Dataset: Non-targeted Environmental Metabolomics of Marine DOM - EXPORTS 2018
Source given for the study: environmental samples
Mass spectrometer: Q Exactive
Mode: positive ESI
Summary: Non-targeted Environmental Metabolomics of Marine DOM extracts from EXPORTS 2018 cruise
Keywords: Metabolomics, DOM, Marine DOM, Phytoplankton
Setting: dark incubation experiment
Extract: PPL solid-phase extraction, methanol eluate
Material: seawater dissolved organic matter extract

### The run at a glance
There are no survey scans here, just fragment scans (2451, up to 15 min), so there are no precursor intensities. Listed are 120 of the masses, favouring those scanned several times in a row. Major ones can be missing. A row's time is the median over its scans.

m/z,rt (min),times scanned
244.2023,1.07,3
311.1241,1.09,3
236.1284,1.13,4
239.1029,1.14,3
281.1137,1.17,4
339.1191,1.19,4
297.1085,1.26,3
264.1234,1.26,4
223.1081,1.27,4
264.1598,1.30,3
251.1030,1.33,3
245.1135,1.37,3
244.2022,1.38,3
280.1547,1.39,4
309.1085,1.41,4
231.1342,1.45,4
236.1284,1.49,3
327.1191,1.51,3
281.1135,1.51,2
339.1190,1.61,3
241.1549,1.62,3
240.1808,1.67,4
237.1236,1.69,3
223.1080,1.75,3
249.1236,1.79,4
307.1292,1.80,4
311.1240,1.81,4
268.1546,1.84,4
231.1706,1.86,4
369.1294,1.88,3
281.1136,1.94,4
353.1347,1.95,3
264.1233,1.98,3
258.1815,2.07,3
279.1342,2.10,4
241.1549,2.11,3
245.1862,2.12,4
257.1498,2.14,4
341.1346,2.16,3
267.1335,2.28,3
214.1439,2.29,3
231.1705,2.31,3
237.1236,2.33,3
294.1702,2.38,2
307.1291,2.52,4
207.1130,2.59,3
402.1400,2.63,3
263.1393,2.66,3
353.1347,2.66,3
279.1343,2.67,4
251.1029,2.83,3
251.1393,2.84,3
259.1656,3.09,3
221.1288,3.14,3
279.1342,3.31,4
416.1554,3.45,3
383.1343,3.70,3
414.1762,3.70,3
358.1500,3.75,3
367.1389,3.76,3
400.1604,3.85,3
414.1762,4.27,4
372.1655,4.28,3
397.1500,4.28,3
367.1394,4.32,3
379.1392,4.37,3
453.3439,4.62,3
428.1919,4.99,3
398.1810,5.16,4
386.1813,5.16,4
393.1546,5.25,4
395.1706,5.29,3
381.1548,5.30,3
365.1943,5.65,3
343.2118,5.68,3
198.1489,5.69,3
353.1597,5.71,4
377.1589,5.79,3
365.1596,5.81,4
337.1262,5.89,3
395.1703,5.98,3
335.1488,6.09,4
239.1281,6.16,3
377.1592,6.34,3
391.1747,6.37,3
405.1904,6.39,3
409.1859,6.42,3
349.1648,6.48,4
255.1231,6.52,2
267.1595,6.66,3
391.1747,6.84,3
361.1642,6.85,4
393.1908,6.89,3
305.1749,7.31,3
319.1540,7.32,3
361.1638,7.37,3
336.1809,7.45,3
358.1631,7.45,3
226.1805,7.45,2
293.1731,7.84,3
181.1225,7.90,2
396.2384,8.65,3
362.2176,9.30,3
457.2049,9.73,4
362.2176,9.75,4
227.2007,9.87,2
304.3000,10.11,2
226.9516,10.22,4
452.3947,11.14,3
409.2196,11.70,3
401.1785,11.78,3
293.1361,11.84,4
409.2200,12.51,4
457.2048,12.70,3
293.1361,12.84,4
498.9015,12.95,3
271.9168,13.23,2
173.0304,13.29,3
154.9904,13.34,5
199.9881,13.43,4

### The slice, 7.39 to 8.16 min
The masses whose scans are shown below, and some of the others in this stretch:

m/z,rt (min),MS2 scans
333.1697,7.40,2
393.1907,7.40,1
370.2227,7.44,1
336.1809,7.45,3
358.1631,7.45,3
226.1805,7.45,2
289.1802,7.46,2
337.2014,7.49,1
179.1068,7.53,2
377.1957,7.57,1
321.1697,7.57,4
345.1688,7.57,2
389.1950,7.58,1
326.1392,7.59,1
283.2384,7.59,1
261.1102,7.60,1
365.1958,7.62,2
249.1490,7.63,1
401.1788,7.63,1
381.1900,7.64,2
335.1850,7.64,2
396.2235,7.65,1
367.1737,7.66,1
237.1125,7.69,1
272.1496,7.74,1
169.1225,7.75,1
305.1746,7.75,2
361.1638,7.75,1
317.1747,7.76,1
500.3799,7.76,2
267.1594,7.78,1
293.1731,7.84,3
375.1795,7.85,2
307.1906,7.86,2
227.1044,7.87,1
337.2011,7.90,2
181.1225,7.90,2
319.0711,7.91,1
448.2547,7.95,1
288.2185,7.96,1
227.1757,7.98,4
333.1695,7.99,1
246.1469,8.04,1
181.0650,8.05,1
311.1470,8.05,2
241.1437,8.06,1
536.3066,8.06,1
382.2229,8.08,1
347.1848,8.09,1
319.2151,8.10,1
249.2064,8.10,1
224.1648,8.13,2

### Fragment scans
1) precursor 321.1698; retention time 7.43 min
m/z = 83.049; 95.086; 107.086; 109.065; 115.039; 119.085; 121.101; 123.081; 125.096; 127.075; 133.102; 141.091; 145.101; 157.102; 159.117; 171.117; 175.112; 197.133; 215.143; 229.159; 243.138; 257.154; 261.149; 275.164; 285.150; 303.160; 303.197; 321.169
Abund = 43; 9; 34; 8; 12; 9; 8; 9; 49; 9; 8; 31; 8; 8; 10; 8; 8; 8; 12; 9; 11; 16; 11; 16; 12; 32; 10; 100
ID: Ion formula C18H25O5+; adduct and structure open.
Peak formulas, by exact mass:
83.049: C5H7O+
95.086: C7H11+
107.086: C8H11+
109.065: C7H9O+
115.039: C5H7O3+
119.085: C9H11+
121.101: C9H13+
125.096: C8H13O+
127.075: C7H11O2+
133.102: C10H13+
141.091: C8H13O2+
145.101: C11H13+
157.102: C12H13+
159.117: C12H15+
171.117: C13H15+
175.112: C12H15O+
197.133: C15H17+
215.143: C15H19O+
229.159: C16H21O+ (loss of C2H4O4)
243.138: C16H19O2+ (loss of C2H6O3)
257.154: C17H21O2+ (loss of CH2O2 + H2O)
261.149: C16H21O3+ (loss of C2H4O2)
275.164: C17H23O3+ (loss of CH2O2)
285.150: C18H21O3+ (loss of 2 H2O)
303.160: C18H23O4+ (loss of H2O)
321.169: C18H25O5+ (precursor)

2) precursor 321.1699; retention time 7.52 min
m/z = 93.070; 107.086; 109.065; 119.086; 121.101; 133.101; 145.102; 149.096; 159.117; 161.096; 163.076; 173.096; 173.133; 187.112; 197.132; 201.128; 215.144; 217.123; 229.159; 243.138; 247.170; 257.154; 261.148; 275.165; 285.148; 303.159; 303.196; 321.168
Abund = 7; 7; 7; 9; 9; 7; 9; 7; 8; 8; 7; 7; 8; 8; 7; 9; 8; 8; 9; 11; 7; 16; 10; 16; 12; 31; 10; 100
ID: Ion formula C18H25O5+; adduct and structure open.
Peak formulas, by exact mass:
93.070: C7H9+
107.086: C8H11+
109.065: C7H9O+
119.086: C9H11+
121.101: C9H13+
133.101: C10H13+
145.102: C11H13+
149.096: C10H13O+
159.117: C12H15+
161.096: C11H13O+
163.076: C10H11O2+
173.096: C12H13O+
173.133: C13H17+
187.112: C13H15O+
197.132: C15H17+
201.128: C14H17O+
215.144: C15H19O+
217.123: C14H17O2+
229.159: C16H21O+ (loss of C2H4O4)
243.138: C16H19O2+ (loss of C2H6O3)
247.170: C16H23O2+ (loss of C2H2O3)
257.154: C17H21O2+ (loss of CH2O2 + H2O)
261.148: C16H21O3+ (loss of C2H4O2)
275.165: C17H23O3+ (loss of CH2O2)
285.148: C18H21O3+ (loss of 2 H2O)
303.159: C18H23O4+ (loss of H2O)
321.168: C18H25O5+ (precursor)

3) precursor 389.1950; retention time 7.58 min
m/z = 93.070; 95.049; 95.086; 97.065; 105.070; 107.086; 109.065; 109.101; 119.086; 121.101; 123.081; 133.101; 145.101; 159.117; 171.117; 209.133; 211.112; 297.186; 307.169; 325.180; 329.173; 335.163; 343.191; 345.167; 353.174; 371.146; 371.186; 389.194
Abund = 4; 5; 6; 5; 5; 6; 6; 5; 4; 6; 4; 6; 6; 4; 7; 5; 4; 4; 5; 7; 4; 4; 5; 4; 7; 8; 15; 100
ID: Best ion formula, uncertain: C22H29O6+. This scan alone may not settle the call.
Peak formulas, by exact mass:
93.070: C7H9+
95.049: C6H7O+
95.086: C7H11+
97.065: C6H9O+
105.070: C8H9+
107.086: C8H11+
109.065: C7H9O+
109.101: C8H13+
119.086: C9H11+
121.101: C9H13+
133.101: C10H13+
145.101: C11H13+
159.117: C12H15+
171.117: C13H15+
209.133: C16H17+
211.112: C15H15O+
297.186: C20H25O2+ (loss of C2H4O4)
307.169: C21H23O2+
325.180: C21H25O3+ (loss of CH2O2 + H2O)
335.163: C22H23O3+ (loss of 3 H2O)
343.191: C21H27O4+ (loss of CH2O2)
353.174: C22H25O4+ (loss of 2 H2O)
371.186: C22H27O5+ (loss of H2O)
389.194: C22H29O6+ (precursor)

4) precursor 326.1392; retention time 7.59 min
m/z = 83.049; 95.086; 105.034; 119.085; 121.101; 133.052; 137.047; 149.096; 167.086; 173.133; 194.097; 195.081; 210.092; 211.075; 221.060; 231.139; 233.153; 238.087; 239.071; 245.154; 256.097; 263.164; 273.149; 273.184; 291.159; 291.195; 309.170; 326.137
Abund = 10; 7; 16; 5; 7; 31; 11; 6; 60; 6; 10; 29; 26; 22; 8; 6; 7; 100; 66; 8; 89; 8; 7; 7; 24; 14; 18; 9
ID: Best ion formula, uncertain: C19H20NO4+.
Peak formulas, by exact mass:
83.049: C5H7O+
95.086: C7H11+
105.034: C7H5O+
119.085: C9H11+
121.101: C9H13+
133.052: C8H7NO+•
137.047: C7H7NO2+•
149.096: C10H13O+
167.086: C13H11+
173.133: C13H17+
194.097: C14H12N+
195.081: C14H11O+
210.092: C14H12NO+
211.075: C14H11O2+
221.060: C15H9O2+
238.087: C15H12NO2+ (loss of C4H8O2)
239.071: C15H11O3+ (loss of C4H9NO)
256.097: C15H14NO3+ (loss of C4H6O)
326.137: C19H20NO4+ (precursor)

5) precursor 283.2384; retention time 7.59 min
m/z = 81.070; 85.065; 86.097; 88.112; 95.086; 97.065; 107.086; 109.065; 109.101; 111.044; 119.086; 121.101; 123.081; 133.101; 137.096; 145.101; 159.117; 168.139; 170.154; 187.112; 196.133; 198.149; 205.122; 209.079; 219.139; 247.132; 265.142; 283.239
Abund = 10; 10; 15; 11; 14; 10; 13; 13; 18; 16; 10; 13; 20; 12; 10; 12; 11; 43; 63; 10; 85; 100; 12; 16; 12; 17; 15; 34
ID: Best ion formula, uncertain: C16H31N2O2+.
Peak formulas, by exact mass:
81.070: C6H9+
85.065: C5H9O+
86.097: C5H12N+
88.112: C5H14N+
95.086: C7H11+
97.065: C6H9O+
107.086: C8H11+
109.065: C7H9O+
109.101: C8H13+
111.044: C6H7O2+
119.086: C9H11+
121.101: C9H13+
133.101: C10H13+
137.096: C9H13O+
145.101: C11H13+
168.139: C10H18NO+
170.154: C10H20NO+
196.133: C11H18NO2+ (loss of C5H13N)
198.149: C11H20NO2+ (loss of C5H11N)
283.239: C16H31N2O2+ (precursor)

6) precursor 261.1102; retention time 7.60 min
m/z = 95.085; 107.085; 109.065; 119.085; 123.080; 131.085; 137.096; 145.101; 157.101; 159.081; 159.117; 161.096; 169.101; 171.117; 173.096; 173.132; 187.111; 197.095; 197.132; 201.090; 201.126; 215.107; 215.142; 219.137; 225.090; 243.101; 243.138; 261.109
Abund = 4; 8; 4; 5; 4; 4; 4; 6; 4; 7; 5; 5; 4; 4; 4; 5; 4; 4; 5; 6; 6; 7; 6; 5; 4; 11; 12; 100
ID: C13H18NaO4+; most likely C13H18O4 as [M+Na]+. No structure assigned. This scan alone may not settle the call.
Peak formulas, by exact mass:
95.085: C7H11+
107.085: C8H11+
109.065: C7H9O+
119.085: C9H11+
131.085: C10H11+
137.096: C9H13O+
145.101: C11H13+
157.101: C12H13+
159.081: C11H11O+
159.117: C12H15+
161.096: C11H13O+
169.101: C13H13+
173.096: C12H13O+
187.111: C13H15O+
201.090: C11H14NaO2+ (loss of C2H4O2)
261.109: C13H18NaO4+ (precursor)

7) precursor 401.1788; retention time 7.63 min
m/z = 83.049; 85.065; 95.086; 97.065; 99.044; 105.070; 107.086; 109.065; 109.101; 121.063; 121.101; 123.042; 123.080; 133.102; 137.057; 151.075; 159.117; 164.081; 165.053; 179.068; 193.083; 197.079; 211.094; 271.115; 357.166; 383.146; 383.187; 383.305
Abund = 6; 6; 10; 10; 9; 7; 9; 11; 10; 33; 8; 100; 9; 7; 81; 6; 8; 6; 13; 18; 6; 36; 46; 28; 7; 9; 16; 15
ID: C17H30NaO9+; most likely C17H30O9 as [M+Na]+. No structure assigned. This scan alone may not settle the call.
Peak formulas, by exact mass:
83.049: C5H7O+
85.065: C5H9O+
95.086: C7H11+
97.065: C6H9O+
99.044: C5H7O2+
105.070: C8H9+
107.086: C8H11+
109.065: C7H9O+
109.101: C8H13+
121.063: C6H10NaO+
121.101: C9H13+
123.042: C5H8NaO2+
133.102: C10H13+
137.057: C6H10NaO2+
151.075: C9H11O2+
159.117: C12H15+
165.053: C7H10NaO3+
179.068: C8H12NaO3+
193.083: C9H14NaO3+
197.079: C8H14NaO4+
211.094: C9H16NaO4+
271.115: C11H20NaO6+

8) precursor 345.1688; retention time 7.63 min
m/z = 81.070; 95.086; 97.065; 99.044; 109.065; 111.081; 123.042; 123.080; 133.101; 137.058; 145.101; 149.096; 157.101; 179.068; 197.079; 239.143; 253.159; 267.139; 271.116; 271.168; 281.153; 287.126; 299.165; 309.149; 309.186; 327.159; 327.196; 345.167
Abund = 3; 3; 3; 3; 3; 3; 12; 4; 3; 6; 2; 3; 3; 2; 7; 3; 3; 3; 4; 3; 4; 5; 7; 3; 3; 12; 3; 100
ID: Neutral losses: H2O to 327.159, CH2O2 + H2O to 281.153, C2H2O3 to 271.168. Small ions: 157.101 C12H13+, 149.096 C10H13O+, 133.101 C10H13+, 111.081 C7H11O+, 109.065 C7H9O+, 99.044 C5H7O2+, 97.065 C6H9O+, 95.086 C7H11+, 81.070 C6H9+.

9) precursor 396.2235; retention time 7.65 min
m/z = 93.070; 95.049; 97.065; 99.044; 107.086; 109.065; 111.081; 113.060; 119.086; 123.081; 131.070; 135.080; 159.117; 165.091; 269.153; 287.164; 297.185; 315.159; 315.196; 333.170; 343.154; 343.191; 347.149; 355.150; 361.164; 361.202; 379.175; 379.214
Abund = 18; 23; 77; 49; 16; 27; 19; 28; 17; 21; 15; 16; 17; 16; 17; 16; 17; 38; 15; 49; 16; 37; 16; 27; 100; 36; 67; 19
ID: Comes out with scan 7, and the two masses fit one molecule, C17H30O9, as [M+Na]+ there and [M+NH4]+ here. That would make the ion C17H34NO9+.

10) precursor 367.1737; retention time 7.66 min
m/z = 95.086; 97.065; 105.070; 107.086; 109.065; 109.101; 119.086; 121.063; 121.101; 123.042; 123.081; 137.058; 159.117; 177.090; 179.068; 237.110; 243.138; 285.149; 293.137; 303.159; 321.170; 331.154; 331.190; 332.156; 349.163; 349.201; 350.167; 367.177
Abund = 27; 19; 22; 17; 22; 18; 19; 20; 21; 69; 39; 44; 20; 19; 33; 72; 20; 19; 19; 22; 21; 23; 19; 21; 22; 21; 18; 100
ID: Neutral losses: H2O to 349.163. Small ions: 159.117 C12H15+, 121.101 C9H13+, 119.086 C9H11+, 109.101 C8H13+, 109.065 C7H9O+, 107.086 C8H11+, 105.070 C8H9+, 97.065 C6H9O+, 95.086 C7H11+. Candidate ion formulas, none certain: C17H28NaO7+ 0.12.

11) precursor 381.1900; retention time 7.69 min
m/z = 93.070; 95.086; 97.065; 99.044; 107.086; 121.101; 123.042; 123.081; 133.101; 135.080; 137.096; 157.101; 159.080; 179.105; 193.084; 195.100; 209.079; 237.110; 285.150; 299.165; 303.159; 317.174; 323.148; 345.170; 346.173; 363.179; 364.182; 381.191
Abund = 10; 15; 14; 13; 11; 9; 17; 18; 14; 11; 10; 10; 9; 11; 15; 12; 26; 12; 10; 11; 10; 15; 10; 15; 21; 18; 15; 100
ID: Best ion formula, uncertain: C20H29O7+. This scan alone may not settle the call.
Peak formulas, by exact mass:
93.070: C7H9+
95.086: C7H11+
97.065: C6H9O+
99.044: C5H7O2+
107.086: C8H11+
121.101: C9H13+
133.101: C10H13+
135.080: C9H11O+
137.096: C9H13O+
157.101: C12H13+
159.080: C11H11O+
299.165: C19H23O3+
303.159: C18H23O4+ (loss of C2H6O3)
317.174: C19H25O4+ (loss of CH2O2 + H2O)
345.170: C20H25O5+ (loss of 2 H2O)
381.191: C20H29O7+ (precursor)

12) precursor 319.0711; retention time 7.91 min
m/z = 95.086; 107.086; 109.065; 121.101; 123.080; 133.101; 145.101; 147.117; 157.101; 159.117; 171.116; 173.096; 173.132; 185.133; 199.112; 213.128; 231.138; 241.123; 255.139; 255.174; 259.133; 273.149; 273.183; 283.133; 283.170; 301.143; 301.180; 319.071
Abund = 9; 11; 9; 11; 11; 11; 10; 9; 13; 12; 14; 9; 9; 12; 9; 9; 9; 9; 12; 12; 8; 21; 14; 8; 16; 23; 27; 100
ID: Small ions: 171.116 C13H15+, 159.117 C12H15+, 157.101 C12H13+, 109.065 C7H9O+, 107.086 C8H11+, 95.086 C7H11+.

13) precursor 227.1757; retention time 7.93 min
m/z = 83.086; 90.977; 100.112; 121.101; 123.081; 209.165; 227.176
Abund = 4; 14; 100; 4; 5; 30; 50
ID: Ion formula C12H23N2O2+; adduct and structure open.
Peak formulas, by exact mass:
83.086: C6H11+
100.112: C6H14N+
121.101: C9H13+
209.165: C12H21N2O+ (loss of H2O)
227.176: C12H23N2O2+ (precursor)

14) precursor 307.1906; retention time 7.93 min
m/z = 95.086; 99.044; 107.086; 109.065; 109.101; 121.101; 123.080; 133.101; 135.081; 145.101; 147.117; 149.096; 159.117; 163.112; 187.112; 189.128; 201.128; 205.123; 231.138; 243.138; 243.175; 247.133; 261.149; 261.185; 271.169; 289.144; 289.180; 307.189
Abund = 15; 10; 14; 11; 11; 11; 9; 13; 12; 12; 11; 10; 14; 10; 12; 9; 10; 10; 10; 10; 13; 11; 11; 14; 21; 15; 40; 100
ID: Level 3: related to the [M+H]+ ion of parthenolide, C=C1C(=O)OC2C1CCC(C)=CCCC1(C)OC21, with +C3H6O (+58.0419 Da). So [M+H]+ of C18H26O4. Treat the relationship as a lead only.
Peak formulas, by exact mass:
95.086: C7H11+
107.086: C8H11+
109.065: C7H9O+
109.101: C8H13+
121.101: C9H13+
133.101: C10H13+
145.101: C11H13+
147.117: C11H15+
149.096: C10H13O+
159.117: C12H15+
163.112: C11H15O+
187.112: C13H15O+
189.128: C13H17O+
201.128: C14H17O+
205.123: C13H17O2+
231.138: C15H19O2+ (loss of C3H8O2)
243.175: C17H23O+ (loss of CH2O2 + H2O)
247.133: C15H19O3+ (loss of C3H8O)
261.149: C16H21O3+ (loss of C2H6O)
261.185: C17H25O2+ (loss of CH2O2)
271.169: C18H23O2+ (loss of 2 H2O)
289.180: C18H25O3+ (loss of H2O)
307.189: C18H27O4+ (precursor)

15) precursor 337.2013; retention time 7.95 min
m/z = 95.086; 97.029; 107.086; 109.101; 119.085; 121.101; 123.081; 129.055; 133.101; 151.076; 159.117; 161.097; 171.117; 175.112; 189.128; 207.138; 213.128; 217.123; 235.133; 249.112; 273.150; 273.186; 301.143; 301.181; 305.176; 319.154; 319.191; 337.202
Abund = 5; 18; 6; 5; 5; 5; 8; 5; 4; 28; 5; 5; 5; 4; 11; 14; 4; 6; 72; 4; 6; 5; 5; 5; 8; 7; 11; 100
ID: Ion formula C19H29O5+; adduct and structure open.
Peak formulas, by exact mass:
95.086: C7H11+
97.029: C5H5O2+
107.086: C8H11+
109.101: C8H13+
119.085: C9H11+
121.101: C9H13+
129.055: C6H9O3+
133.101: C10H13+
151.076: C9H11O2+
159.117: C12H15+
161.097: C11H13O+
171.117: C13H15+
175.112: C12H15O+
189.128: C13H17O+
207.138: C13H19O2+
217.123: C14H17O2+
235.133: C14H19O3+
249.112: C14H17O4+ (loss of C5H12O)
273.150: C17H21O3+
273.186: C18H25O2+ (loss of CH2O2 + H2O)
301.181: C19H25O3+ (loss of 2 H2O)
305.176: C18H25O4+ (loss of CH4O)
319.191: C19H27O4+ (loss of H2O)
337.202: C19H29O5+ (precursor)

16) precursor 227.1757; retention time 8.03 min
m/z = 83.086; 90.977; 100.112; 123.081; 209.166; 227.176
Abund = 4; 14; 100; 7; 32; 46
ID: Ion formula C12H23N2O2+; adduct and structure open.
Peak formulas, by exact mass:
83.086: C6H11+
100.112: C6H14N+
209.166: C12H21N2O+ (loss of H2O)
227.176: C12H23N2O2+ (precursor)

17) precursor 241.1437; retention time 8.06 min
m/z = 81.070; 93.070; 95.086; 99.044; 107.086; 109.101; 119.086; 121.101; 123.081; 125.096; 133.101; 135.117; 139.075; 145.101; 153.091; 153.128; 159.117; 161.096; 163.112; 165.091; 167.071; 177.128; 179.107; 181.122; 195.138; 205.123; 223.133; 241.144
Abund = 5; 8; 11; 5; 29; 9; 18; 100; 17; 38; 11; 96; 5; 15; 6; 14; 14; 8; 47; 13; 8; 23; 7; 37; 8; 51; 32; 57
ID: C13H21O4+; most likely C13H20O4 as [M+H]+. No structure assigned.
Peak formulas, by exact mass:
81.070: C6H9+
93.070: C7H9+
95.086: C7H11+
99.044: C5H7O2+
107.086: C8H11+
109.101: C8H13+
119.086: C9H11+
121.101: C9H13+
125.096: C8H13O+
133.101: C10H13+
135.117: C10H15+
139.075: C8H11O2+
145.101: C11H13+
153.091: C9H13O2+ (loss of C4H8O2)
153.128: C10H17O+ (loss of C3H4O3)
159.117: C12H15+
161.096: C11H13O+
163.112: C11H15O+ (loss of C2H6O3)
165.091: C10H13O2+ (loss of C3H8O2)
167.071: C9H11O3+ (loss of C4H10O)
177.128: C12H17O+ (loss of CH2O2 + H2O)
179.107: C11H15O2+ (loss of C2H6O2)
181.122: C11H17O2+ (loss of C2H4O2)
195.138: C12H19O2+ (loss of CH2O2)
205.123: C13H17O2+ (loss of 2 H2O)
223.133: C13H19O3+ (loss of H2O)
241.144: C13H21O4+ (precursor)

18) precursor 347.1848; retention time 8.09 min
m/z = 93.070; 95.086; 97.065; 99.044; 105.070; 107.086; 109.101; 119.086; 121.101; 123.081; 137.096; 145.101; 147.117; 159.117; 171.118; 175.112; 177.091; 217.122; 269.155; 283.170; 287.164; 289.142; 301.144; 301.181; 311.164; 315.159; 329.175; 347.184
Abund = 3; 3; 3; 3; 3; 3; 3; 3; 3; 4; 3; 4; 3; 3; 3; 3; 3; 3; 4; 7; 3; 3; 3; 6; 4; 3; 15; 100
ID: Ion formula C20H27O5+; adduct and structure open.
Peak formulas, by exact mass:
93.070: C7H9+
95.086: C7H11+
97.065: C6H9O+
99.044: C5H7O2+
105.070: C8H9+
107.086: C8H11+
109.101: C8H13+
119.086: C9H11+
121.101: C9H13+
137.096: C9H13O+
145.101: C11H13+
147.117: C11H15+
159.117: C12H15+
171.118: C13H15+
175.112: C12H15O+
177.091: C11H13O2+
217.122: C14H17O2+
269.155: C18H21O2+ (loss of C2H6O3)
283.170: C19H23O2+ (loss of CH2O2 + H2O)
287.164: C18H23O3+ (loss of C2H4O2)
301.144: C18H21O4+ (loss of C2H6O)
301.181: C19H25O3+ (loss of CH2O2)
311.164: C20H23O3+ (loss of 2 H2O)
315.159: C19H23O4+ (loss of CH4O)
329.175: C20H25O4+ (loss of H2O)
347.184: C20H27O5+ (precursor)

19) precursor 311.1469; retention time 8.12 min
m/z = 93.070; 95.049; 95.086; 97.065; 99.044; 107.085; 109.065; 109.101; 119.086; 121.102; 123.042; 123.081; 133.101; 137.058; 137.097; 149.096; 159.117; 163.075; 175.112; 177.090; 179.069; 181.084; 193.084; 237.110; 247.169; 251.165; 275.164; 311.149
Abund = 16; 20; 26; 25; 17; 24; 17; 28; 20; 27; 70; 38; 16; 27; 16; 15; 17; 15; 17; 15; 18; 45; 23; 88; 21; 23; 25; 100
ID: Small ions: 159.117 C12H15+, 149.096 C10H13O+, 137.097 C9H13O+, 133.101 C10H13+, 121.102 C9H13+, 119.086 C9H11+, 109.101 C8H13+, 109.065 C7H9O+, 107.085 C8H11+, 99.044 C5H7O2+, 97.065 C6H9O+, 95.086 C7H11+, 95.049 C6H7O+, 93.070 C7H9+. Candidate ion formulas, none certain: C14H24NaO6+ 0.09.

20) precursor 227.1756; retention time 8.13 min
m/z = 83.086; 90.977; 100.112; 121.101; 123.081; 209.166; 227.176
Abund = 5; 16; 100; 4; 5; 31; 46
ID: Ion formula C12H23N2O2+; adduct and structure open.
Peak formulas, by exact mass:
83.086: C6H11+
100.112: C6H14N+
121.101: C9H13+
209.166: C12H21N2O+ (loss of H2O)
227.176: C12H23N2O2+ (precursor)

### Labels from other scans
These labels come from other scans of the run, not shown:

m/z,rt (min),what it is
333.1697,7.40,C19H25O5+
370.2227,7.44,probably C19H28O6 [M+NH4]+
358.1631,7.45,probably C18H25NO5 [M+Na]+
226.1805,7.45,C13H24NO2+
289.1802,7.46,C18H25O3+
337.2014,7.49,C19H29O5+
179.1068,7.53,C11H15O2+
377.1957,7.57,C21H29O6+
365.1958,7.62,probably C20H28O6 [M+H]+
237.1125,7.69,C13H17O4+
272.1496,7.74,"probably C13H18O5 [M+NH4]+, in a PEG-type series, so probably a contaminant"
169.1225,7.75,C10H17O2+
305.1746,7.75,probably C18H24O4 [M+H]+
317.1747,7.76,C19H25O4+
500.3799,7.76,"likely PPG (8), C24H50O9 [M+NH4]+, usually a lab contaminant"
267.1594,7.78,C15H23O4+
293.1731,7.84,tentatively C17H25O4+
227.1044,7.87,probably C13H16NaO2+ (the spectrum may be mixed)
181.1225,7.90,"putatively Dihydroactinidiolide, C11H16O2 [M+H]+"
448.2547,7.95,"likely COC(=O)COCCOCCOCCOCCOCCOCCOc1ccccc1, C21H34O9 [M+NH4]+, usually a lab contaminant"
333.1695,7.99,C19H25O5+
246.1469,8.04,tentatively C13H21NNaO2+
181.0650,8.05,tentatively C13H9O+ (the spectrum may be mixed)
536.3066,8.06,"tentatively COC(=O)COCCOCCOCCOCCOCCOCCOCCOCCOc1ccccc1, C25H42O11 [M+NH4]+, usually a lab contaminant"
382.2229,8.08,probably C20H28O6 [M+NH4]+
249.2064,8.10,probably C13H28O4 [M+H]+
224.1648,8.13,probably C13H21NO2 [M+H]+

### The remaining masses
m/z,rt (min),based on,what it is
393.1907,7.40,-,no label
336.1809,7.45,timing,probably [M+H]+ of the molecule that gives 358.1631 (C18H25NO5)
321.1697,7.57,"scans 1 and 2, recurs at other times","C18H25O5+ (perhaps background, or a peak's tail)"
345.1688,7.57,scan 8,no label
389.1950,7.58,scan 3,tentatively C22H29O6+
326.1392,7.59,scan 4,tentatively C19H20NO4+
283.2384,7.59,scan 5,tentatively C16H31N2O2+
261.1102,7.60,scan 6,probably C13H18O4 [M+Na]+
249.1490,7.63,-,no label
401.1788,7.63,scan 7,probably C17H30O9 [M+Na]+
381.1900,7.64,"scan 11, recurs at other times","tentatively C20H29O7+ (perhaps background, or a peak's tail)"
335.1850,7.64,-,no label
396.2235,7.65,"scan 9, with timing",probably [M+NH4]+ of the molecule that gives 401.1788 (C17H30O9)
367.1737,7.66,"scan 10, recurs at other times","no label (perhaps background, or a peak's tail)"
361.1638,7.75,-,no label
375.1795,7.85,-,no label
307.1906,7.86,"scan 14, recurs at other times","probably C18H26O4 [M+H]+ (perhaps background, or a peak's tail)"
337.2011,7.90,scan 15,C19H29O5+
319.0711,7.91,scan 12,no label
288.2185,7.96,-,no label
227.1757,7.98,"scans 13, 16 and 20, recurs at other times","C12H23N2O2+ (perhaps background, or a peak's tail)"
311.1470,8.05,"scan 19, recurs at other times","no label (perhaps background, or a peak's tail)"
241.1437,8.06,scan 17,probably C13H20O4 [M+H]+
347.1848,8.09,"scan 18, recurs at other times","C20H27O5+ (perhaps background, or a peak's tail)"
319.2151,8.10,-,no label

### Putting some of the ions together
- At 7.45 min, 2 masses probably come from one molecule, C18H25NO5: 358.1631 [M+Na]+ and 336.1809 [M+H]+.
- At 7.63 min, 2 masses probably come from one molecule, C17H30O9: 401.1788 [M+Na]+ and 396.2235 [M+NH4]+.